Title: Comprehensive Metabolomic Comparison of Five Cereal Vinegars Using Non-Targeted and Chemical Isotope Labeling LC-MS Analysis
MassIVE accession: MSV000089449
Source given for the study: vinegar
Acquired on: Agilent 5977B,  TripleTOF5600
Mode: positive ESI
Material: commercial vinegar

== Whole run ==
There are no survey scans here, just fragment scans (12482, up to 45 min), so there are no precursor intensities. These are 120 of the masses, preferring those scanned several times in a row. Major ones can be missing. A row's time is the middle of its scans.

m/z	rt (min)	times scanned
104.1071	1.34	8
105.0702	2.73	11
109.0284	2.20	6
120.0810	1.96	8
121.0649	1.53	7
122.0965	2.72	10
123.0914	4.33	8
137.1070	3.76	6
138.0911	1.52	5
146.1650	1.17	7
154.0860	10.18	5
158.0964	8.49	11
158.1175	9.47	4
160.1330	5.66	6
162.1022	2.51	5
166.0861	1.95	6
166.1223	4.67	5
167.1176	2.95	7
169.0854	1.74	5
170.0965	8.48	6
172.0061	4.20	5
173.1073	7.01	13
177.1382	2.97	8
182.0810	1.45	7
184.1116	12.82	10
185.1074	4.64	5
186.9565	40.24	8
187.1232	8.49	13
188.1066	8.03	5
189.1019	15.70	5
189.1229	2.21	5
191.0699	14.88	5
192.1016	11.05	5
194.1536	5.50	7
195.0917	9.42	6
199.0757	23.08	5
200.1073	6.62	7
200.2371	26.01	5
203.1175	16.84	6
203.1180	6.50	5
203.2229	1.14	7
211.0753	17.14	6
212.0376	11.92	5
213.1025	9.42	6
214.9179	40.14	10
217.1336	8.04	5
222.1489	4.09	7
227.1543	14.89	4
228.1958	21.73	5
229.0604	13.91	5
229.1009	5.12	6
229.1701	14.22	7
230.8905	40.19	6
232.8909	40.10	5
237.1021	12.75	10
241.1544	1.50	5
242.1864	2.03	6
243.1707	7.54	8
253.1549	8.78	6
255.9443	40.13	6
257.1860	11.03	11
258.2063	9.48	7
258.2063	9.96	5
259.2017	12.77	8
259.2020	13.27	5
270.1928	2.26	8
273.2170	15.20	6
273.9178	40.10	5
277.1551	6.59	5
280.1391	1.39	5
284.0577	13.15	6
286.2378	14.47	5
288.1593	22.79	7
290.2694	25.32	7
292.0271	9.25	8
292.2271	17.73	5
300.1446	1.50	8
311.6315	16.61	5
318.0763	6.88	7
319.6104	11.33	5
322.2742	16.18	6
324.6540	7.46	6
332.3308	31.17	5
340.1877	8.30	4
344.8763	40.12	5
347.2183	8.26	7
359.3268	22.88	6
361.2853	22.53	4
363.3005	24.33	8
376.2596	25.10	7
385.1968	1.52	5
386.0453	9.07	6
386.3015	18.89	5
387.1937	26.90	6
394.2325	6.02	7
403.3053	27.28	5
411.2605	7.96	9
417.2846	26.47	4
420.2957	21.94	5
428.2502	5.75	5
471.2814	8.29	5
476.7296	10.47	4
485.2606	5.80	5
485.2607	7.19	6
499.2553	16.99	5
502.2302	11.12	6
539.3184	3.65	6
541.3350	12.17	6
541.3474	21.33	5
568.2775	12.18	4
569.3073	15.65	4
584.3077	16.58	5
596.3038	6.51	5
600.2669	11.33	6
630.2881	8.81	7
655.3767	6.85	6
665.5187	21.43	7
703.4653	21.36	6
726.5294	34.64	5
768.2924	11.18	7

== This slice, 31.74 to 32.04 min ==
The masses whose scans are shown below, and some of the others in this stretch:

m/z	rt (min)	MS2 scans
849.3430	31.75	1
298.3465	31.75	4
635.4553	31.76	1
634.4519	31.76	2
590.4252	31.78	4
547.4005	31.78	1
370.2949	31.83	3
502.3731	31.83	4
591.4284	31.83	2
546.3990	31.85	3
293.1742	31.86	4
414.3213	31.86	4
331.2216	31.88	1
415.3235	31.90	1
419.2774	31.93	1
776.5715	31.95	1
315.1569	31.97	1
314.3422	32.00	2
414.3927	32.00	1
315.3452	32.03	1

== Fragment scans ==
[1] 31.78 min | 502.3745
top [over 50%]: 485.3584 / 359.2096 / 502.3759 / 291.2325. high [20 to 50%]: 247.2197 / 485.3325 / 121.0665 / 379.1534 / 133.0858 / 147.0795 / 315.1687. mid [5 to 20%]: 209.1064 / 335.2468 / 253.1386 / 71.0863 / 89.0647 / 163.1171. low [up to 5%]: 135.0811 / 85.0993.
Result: Best ion formula, uncertain: C27H52NO7+. This scan alone may not settle the call.

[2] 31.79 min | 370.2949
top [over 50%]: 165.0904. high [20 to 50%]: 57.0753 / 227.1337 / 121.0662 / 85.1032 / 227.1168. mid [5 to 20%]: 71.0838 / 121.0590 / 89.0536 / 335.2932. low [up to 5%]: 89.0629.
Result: Ion formula C21H40NO4+; adduct and structure open.

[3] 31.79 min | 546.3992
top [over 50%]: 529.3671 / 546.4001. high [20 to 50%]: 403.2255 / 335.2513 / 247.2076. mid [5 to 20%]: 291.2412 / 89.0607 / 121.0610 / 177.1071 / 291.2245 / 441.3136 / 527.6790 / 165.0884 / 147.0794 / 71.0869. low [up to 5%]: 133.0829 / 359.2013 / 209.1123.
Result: Ion formula C29H56NO8+; adduct and structure open. This scan alone may not settle the call.

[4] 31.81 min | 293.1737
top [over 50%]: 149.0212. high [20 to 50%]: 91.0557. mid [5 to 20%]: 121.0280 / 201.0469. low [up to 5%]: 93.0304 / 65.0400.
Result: Best ion formula, uncertain: C17H25O4+. This scan alone may not settle the call.

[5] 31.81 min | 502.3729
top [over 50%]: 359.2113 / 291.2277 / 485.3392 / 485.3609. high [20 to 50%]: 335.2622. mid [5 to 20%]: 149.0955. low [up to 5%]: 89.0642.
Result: Best ion formula, uncertain: C27H52NO7+. This scan alone may not settle the call. Some main peaks are unassigned, so the spectrum may be mixed.

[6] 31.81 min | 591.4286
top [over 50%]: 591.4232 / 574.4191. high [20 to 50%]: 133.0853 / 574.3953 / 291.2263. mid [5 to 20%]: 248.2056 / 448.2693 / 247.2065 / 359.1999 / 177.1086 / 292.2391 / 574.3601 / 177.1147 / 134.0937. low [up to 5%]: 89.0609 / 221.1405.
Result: Best ion formula, uncertain: C31H60NO9+. What was isolated is the M+1 isotope of that ion.

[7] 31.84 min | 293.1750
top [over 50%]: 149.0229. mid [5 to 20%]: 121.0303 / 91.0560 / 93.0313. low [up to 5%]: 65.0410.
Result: Likely formula C17H24O4 ([M+H]+, ion C17H25O4+). This scan alone may not settle the call.
Fragment ions:
  m/z 149.0229 C8H5O3+
Chance of each structure for C17H24O4 [M+H]+:
  monoisononyl phthalate, CC(C)CCCCCCOC(=O)c1ccccc1C(=O)O: 0.14
  2-nonoxycarbonylbenzoic acid, CCCCCCCCCOC(=O)c1ccccc1C(=O)O: 0.13
  something else: 0.73

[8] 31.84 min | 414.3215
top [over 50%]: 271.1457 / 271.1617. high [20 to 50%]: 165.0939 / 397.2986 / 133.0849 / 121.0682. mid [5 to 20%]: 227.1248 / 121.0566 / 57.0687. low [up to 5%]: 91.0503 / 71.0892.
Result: Best ion formula, uncertain: C23H44NO5+. Some main peaks are unassigned, so the spectrum may be mixed.

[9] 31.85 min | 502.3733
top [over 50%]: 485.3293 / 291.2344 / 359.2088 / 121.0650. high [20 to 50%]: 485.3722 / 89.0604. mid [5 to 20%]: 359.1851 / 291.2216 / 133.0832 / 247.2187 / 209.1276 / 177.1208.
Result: Best ion formula, uncertain: C27H52NO7+.

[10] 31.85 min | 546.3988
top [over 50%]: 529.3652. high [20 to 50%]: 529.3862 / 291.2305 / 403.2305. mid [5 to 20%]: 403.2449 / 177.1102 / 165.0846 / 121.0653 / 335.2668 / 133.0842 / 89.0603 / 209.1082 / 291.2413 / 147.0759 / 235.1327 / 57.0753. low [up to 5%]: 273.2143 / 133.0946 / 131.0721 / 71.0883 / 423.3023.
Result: Ion formula C29H56NO8+; adduct and structure open. This scan alone may not settle the call.

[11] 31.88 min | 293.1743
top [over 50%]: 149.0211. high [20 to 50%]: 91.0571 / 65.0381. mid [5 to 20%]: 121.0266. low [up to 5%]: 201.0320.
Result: Ion formula C17H25O4+; adduct and structure open. This scan alone may not settle the call. Some main peaks are unassigned, so the spectrum may be mixed.

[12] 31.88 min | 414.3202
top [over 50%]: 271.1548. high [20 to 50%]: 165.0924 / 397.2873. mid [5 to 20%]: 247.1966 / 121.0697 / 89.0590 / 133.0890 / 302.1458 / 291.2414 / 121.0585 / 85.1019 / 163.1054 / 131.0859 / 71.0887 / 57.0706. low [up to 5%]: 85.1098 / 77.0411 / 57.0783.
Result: Likely formula C23H40O5 ([M+NH4]+, ion C23H44NO5+). This scan alone may not settle the call.
Fragment ions:
  m/z 57.0706 C4H9+
  m/z 85.1019 C6H13+
  m/z 131.0859 C10H11+
  m/z 165.0924 C10H13O2+
  m/z 271.1548 C14H23O5+
Chance of each structure for C23H40O5 [M+NH4]+:
  CCCCCCC(C)(C)c1ccc(OCCOCCOCCOCCO)cc1: 0.31
  nonoxynol 4, CCCCCCCCCc1ccc(OCCOCCOCCOCCO)cc1: 0.05
  something else: 0.64

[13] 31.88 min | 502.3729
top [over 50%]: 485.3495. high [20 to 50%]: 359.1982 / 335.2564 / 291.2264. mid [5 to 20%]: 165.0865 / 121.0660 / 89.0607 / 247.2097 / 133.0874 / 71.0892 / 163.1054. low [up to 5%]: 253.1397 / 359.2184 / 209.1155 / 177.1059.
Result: Likely formula C27H48O7 ([M+NH4]+, ion C27H52NO7+). This scan alone may not settle the call.
Fragment ions:
  m/z 121.0660 C8H9O+
  m/z 485.3495 C27H49O7+ loss of NH3
Chance of each structure for C27H48O7 [M+NH4]+:
  CCCCCCC(C)(C)c1ccc(OCCOCCOCCOCCOCCOCCO)cc1: 0.11
  CCCCCCCCCc1ccc(OCCOCCOCCOCCOCCOCCO)cc1: 0.10
  something else: 0.79

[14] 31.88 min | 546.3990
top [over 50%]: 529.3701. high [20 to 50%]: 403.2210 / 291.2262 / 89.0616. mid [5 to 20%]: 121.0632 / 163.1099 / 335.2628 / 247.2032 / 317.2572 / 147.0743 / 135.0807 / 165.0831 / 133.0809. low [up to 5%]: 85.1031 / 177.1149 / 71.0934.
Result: Ion formula C29H56NO8+; adduct and structure open. This scan alone may not settle the call.

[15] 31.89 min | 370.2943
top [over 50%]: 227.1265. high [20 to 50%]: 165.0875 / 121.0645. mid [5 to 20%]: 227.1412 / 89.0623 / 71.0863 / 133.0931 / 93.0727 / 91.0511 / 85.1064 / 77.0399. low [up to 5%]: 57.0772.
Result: Ion formula C21H40NO4+; adduct and structure open. This scan alone may not settle the call.

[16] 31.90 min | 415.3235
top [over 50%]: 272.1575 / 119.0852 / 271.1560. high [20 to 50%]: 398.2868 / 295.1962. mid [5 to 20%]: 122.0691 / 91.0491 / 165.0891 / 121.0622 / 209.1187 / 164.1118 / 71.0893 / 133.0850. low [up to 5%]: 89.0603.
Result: Best ion formula, uncertain: C23H44NO5+. What was isolated is the M+1 isotope of that ion.

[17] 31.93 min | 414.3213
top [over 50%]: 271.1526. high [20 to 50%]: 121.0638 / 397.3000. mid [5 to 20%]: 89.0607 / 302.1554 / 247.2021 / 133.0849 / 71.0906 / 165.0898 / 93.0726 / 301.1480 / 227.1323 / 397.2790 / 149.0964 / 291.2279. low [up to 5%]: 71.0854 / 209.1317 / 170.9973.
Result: Ion formula C23H44NO5+; adduct and structure open. This scan alone may not settle the call.

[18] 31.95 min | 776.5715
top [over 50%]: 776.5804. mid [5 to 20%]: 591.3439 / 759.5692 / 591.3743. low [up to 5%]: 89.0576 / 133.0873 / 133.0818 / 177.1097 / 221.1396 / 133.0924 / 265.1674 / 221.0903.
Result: Best ion formula, uncertain: C38H82NO14+. This scan alone may not settle the call.

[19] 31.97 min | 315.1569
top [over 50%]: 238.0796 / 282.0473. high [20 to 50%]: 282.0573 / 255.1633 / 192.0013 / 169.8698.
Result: Ion formula C17H24NaO4+; adduct and structure open. Another ion of the same compound would help confirm this.

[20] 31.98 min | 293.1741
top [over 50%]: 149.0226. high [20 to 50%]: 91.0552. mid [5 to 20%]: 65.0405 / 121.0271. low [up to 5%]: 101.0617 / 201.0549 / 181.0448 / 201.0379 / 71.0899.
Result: Ion formula C17H25O4+; adduct and structure open. This scan alone may not settle the call.

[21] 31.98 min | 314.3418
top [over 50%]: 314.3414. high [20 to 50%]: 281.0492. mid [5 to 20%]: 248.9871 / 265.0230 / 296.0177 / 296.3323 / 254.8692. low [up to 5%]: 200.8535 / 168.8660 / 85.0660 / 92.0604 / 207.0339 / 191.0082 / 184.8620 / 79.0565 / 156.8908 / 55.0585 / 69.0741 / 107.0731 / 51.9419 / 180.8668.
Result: Neutral losses: H2O to 296.3323. By mass alone: 85.0660 C5H9O+.

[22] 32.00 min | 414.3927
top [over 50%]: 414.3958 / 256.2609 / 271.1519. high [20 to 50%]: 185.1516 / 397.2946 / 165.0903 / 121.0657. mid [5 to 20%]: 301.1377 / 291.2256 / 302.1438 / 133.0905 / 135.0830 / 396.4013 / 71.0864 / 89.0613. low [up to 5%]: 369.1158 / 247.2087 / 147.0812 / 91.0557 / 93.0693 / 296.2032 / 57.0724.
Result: By mass alone: 121.0657 C8H9O+, 71.0864 C5H11+.

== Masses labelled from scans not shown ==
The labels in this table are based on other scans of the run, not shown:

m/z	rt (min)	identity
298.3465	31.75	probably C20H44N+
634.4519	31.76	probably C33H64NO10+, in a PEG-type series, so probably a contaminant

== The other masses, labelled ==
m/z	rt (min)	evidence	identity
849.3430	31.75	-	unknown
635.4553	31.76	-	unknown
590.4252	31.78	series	probably an ethoxylated polymer, in a series 44.026 Da apart in neutral mass
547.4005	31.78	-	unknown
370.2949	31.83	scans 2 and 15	probably C21H40NO4+
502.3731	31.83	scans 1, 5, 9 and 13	probably C27H48O7 [M+NH4]+, in a PEG-type series, so probably a contaminant
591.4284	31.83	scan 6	perhaps an isotope peak of C31H60NO9+
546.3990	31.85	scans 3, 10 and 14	probably C29H56NO8+, in a PEG-type series, so probably a contaminant
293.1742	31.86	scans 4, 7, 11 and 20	probably C17H24O4 [M+H]+
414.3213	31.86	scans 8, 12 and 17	probably C23H40O5 [M+NH4]+
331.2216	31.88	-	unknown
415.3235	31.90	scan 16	perhaps an isotope peak of C23H44NO5+
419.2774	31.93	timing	probably [M+Na]+ of the molecule that gives 414.3213 (C23H40O5)
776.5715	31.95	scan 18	tentatively C38H82NO14+
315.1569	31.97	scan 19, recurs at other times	probably C17H24NaO4+ (perhaps background, or a peak's tail)
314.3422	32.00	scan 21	unknown
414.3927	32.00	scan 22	unknown
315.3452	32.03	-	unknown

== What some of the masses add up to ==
- At 31.86 min, 2 masses probably come from one molecule, C23H40O5: 414.3213 [M+NH4]+ and 419.2774 [M+Na]+.